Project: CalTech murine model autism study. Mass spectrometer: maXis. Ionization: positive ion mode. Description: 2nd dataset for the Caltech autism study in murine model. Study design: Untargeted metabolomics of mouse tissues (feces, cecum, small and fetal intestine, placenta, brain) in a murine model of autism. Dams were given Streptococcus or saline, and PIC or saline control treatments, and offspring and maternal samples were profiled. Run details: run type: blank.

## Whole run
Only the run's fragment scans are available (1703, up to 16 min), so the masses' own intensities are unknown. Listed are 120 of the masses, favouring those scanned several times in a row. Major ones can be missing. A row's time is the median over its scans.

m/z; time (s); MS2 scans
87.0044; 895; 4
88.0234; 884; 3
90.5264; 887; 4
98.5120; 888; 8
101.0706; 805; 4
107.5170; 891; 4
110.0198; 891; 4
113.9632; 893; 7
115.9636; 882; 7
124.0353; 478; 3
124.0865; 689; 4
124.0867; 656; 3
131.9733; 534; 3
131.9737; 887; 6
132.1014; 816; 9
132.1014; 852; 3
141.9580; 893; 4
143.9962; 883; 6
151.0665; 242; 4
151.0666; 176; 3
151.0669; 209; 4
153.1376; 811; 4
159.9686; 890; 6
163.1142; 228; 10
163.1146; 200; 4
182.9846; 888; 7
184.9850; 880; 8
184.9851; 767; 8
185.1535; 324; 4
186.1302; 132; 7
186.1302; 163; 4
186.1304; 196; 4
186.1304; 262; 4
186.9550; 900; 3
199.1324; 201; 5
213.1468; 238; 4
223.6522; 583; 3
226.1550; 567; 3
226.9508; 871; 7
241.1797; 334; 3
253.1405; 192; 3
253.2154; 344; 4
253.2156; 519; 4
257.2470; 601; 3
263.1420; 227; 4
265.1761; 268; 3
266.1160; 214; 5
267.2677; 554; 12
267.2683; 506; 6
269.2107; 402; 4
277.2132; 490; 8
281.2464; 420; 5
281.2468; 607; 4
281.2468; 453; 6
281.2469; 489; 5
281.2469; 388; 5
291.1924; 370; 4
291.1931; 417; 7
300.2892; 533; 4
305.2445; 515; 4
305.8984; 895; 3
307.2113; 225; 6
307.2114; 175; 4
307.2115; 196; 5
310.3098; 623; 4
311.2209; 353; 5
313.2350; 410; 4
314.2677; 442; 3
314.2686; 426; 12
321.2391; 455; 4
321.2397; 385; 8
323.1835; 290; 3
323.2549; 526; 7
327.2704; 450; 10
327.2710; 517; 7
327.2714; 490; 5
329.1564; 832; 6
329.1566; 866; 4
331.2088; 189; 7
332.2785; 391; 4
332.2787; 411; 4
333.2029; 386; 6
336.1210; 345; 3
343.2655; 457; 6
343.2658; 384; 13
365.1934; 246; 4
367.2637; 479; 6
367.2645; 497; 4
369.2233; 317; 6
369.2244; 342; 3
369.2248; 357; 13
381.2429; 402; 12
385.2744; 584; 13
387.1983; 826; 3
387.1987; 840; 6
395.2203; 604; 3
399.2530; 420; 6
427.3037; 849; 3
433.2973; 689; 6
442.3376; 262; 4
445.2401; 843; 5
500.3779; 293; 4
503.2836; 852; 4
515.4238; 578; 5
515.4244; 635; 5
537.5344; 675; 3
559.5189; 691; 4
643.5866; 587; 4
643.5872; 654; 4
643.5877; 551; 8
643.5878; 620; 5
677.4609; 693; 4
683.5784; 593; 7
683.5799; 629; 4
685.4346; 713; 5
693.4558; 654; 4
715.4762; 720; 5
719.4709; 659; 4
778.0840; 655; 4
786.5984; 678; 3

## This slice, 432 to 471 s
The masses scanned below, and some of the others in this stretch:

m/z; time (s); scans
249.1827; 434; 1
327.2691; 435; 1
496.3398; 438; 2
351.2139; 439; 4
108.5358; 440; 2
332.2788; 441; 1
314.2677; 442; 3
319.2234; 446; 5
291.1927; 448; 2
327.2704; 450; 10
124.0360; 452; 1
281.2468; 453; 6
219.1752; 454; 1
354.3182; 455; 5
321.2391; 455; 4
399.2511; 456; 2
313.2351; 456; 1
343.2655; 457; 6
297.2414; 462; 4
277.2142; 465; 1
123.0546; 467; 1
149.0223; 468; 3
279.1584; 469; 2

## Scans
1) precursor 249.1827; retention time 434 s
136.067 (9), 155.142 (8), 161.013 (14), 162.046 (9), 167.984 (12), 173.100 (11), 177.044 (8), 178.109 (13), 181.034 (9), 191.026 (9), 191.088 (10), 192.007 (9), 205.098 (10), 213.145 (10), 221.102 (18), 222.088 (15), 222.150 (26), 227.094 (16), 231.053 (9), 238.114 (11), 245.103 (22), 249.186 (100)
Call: No formula scored well. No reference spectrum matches.

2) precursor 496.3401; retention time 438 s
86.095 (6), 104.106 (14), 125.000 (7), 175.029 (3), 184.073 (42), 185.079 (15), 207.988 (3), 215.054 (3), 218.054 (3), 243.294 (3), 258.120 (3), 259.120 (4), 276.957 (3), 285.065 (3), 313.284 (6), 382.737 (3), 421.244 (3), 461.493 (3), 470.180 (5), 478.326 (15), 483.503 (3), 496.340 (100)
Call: Fragments are those of a lysophosphatidylcholine. Mass fits LPC 16:0, C24H50NO7P, as [M+H]+.
Assigned peaks: 86.095 C5H12N+ | 104.106 C5H14NO+ | 125.000 C2H6O4P+ | 184.073 C5H15NO4P+ | 478.326 C24H49NO6P+ | 496.340 C24H51NO7P+ precursor

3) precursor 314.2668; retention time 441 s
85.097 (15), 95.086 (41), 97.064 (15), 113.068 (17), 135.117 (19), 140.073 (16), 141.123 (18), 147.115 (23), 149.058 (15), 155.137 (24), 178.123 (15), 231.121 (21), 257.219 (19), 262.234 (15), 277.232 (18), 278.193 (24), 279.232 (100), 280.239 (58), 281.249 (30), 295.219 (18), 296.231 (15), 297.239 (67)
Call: Tentative composition C18H36NO3+. Much of the strong signal is not assigned to this ion.

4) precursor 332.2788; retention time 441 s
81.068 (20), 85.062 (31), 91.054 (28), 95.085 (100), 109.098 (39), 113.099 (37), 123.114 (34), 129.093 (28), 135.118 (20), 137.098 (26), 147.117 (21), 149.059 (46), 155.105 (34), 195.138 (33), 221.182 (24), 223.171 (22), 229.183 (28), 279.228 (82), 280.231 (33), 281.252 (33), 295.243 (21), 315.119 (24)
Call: Tentative composition C18H38NO4+. Much of the strong signal is not assigned to this ion.

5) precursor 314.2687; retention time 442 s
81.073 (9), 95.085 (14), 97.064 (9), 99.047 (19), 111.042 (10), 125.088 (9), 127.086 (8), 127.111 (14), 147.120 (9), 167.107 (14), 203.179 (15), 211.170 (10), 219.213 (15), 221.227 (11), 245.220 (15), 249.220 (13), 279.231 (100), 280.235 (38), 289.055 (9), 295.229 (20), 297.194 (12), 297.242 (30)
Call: Ion formula C18H36NO3+; adduct and structure open.
Assigned peaks: 95.085 C7H11+ | 97.064 C6H9O+ | 127.111 C8H15O+ | 167.107 C10H15O2+ | 203.179 C15H23+ | 211.170 C13H23O2+ | 221.227 C16H29+ | 249.220 C17H29O+ | 279.231 C18H31O2+ | 297.242 C18H33O3+
Structure candidates for C18H32O3 [M+NH4]+, most likely first: 13% 3-oxo-2-pentyl-cyclopentaneoctanoic acid, CCCCCC1C(=O)CCC1CCCCCCCC(=O)O | 7% Rhizobialide, CCCCCCC(=O)CCCCCCCC1CCC(=O)O1 | 80% something else

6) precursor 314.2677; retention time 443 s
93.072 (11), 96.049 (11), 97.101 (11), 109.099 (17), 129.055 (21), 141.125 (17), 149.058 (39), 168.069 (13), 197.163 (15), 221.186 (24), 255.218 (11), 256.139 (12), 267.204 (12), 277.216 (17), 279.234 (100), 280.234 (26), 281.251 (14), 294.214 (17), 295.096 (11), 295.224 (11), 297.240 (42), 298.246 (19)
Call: Tentative composition C18H36NO3+. Much of the strong signal is not assigned to this ion.

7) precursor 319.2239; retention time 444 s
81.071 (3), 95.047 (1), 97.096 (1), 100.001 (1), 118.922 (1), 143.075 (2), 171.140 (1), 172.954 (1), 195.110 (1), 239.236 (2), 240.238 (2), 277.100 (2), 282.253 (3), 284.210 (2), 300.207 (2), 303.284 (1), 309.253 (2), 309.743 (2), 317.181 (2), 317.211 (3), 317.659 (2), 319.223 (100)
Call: Tentative composition C18H32NaO3+. This ion alone may not settle the call.

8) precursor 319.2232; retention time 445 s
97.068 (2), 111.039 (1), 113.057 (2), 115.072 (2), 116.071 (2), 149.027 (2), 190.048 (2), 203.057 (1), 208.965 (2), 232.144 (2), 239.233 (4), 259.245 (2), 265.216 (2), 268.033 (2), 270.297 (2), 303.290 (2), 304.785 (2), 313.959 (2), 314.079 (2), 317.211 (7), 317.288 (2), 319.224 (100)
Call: Ion formula C18H32NaO3+; adduct and structure open. This ion alone may not settle the call.

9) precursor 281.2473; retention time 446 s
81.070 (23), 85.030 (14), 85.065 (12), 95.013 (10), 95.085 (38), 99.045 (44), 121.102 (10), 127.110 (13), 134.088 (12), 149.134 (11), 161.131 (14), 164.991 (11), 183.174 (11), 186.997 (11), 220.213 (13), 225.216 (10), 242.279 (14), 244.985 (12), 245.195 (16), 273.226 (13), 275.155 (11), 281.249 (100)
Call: Ion formula C18H33O2+; adduct and structure open.

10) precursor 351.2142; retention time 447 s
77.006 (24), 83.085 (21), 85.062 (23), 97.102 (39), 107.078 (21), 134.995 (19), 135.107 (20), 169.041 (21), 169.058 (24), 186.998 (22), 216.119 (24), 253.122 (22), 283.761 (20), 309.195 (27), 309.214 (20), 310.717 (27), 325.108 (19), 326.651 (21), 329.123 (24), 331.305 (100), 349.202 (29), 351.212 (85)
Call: By mass alone: 97.102 C7H13+, 83.085 C6H11+. No formula scored well. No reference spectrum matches.

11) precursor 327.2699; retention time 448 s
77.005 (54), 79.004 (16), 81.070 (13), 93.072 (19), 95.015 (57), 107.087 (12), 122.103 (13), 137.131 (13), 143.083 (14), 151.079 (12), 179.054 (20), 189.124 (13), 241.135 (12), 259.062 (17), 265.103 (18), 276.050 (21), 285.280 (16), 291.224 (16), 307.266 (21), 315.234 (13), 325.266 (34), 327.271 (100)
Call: By mass alone: 81.070 C6H9+. No formula scored well. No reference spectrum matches.

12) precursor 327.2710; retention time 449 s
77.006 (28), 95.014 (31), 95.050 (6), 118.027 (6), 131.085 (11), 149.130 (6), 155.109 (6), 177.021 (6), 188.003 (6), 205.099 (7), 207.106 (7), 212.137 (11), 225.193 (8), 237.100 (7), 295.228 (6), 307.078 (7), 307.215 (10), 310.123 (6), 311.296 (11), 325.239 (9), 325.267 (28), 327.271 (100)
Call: By mass alone: 95.050 C6H7O+. No formula scored well. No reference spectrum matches.

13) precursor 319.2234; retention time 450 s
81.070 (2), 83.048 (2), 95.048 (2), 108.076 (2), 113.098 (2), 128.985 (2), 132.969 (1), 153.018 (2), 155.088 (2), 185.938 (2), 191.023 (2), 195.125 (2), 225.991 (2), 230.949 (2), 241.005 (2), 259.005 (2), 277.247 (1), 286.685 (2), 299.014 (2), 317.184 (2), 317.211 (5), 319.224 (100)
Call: Tentative composition C18H32NaO3+. This ion alone may not settle the call.

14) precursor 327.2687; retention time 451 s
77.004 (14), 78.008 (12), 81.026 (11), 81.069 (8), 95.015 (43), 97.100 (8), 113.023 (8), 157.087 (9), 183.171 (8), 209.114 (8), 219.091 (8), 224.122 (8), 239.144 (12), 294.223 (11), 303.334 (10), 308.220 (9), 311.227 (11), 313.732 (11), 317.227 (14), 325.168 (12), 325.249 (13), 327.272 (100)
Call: By mass alone: 113.023 C5H5O3+, 97.100 C7H13+, 81.069 C6H9+. No formula scored well. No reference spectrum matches.

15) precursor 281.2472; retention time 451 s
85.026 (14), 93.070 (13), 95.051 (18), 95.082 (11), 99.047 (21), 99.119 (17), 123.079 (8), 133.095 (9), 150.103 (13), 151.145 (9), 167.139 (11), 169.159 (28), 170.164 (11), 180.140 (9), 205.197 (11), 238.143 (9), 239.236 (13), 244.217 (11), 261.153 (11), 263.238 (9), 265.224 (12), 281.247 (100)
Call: Tentative composition C18H33O2+.

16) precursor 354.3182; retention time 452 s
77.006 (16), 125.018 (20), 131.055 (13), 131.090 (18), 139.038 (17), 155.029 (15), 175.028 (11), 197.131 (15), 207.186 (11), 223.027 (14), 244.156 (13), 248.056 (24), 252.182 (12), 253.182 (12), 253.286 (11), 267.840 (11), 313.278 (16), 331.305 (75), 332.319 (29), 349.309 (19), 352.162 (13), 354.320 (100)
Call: No formula scored well. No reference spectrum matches.

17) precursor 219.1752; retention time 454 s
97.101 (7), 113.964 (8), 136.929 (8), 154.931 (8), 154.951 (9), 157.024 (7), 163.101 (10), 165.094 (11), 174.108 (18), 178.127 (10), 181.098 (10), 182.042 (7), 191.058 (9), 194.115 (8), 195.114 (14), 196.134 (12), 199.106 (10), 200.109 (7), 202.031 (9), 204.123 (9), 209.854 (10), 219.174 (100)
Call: By mass alone: 97.101 C7H13+. No formula scored well. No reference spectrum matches.

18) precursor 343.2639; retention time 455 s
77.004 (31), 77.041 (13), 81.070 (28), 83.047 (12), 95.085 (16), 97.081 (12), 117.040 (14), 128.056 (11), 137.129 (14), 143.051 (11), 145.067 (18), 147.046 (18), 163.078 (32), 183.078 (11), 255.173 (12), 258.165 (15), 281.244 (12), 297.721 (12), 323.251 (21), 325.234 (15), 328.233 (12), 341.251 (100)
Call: By mass alone: 81.070 C6H9+. No formula scored well. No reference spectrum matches.

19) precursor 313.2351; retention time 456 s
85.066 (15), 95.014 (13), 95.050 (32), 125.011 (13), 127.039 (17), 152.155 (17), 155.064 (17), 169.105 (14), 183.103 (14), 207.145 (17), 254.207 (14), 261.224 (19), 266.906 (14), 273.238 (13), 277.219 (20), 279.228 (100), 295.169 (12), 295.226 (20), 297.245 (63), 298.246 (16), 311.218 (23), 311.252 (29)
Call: Tentative composition C18H33O4+. This spectrum alone may not be enough to confirm it. Much of the strong signal is not assigned to this ion.

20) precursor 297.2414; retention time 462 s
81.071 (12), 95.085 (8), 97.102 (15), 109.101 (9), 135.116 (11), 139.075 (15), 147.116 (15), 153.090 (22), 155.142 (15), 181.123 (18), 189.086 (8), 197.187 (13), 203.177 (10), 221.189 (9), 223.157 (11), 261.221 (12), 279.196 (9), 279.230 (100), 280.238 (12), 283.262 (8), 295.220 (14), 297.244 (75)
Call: Likely formula C18H32O3 ([M+H]+, ion C18H33O3+).
Assigned peaks: 81.071 C6H9+ | 95.085 C7H11+ | 97.102 C7H13+ | 109.101 C8H13+ | 135.116 C10H15+ | 139.075 C8H11O2+ | 147.116 C11H15+ | 153.090 C9H13O2+ | 155.142 C10H19O+ | 181.123 C11H17O2+ | 221.189 C15H25O+ | 261.221 C18H29O+ | 279.230 C18H31O2+ | 297.244 C18H33O3+ precursor

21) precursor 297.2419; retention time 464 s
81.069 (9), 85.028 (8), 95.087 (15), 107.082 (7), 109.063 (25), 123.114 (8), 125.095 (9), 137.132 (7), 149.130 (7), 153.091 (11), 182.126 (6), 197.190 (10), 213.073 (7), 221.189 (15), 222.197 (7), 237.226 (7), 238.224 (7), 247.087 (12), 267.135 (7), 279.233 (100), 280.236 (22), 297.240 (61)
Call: Ion formula C18H33O3+; adduct and structure open.
Assigned peaks: 81.069 C6H9+ | 85.028 C4H5O2+ | 109.063 C7H9O+ | 125.095 C8H13O+ | 137.132 C10H17+ | 153.091 C9H13O2+ | 197.190 C13H25O+ | 221.189 C15H25O+ | 279.233 C18H31O2+ | 297.240 C18H33O3+ precursor

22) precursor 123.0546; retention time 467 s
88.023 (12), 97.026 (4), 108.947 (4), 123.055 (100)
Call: Tentative composition C6H7N2O+. This scan alone may not settle the call.

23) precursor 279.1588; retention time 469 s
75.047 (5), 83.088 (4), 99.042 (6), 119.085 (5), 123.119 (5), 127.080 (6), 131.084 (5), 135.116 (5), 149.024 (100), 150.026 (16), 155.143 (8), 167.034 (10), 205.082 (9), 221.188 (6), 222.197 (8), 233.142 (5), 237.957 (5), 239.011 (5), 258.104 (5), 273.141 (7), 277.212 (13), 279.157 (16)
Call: Likely formula C16H22O4 ([M+H]+, ion C16H23O4+). Likely class: Benzene and substituted derivatives.
Assigned peaks: 119.085 C9H11+ | 131.084 C10H11+ | 135.116 C10H15+ | 149.024 C8H5O3+ | 155.143 C10H19O+ | 167.034 C8H7O4+ | 279.157 C16H23O4+ precursor

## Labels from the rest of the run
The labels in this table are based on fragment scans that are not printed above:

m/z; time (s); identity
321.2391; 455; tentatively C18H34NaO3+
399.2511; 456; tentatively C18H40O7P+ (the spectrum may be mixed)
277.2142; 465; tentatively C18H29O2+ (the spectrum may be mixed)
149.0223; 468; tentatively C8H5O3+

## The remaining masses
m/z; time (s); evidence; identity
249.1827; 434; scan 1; unknown
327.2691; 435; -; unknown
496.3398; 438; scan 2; LPC 16:0, C24H50NO7P [M+H]+
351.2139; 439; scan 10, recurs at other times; unknown (perhaps background, or a peak's tail)
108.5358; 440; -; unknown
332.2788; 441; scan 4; tentatively C18H38NO4+ (the spectrum may be mixed)
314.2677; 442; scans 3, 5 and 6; tentatively C18H36NO3+ (the spectrum may be mixed)
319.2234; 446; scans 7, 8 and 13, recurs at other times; tentatively C18H32NaO3+ (perhaps background, or a peak's tail)
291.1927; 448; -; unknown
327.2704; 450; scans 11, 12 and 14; unknown
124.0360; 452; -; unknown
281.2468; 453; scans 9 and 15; probably C18H33O2+
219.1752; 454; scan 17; unknown
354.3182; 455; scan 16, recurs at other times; unknown (perhaps background, or a peak's tail)
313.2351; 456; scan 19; tentatively C18H33O4+ (the spectrum may be mixed)
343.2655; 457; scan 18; unknown
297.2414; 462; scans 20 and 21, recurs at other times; probably C18H32O3 [M+H]+ (perhaps background, or a peak's tail)
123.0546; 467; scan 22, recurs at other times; tentatively C6H7N2O+ (perhaps background, or a peak's tail)
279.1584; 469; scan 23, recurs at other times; probably C16H22O4 [M+H]+ (perhaps background, or a peak's tail)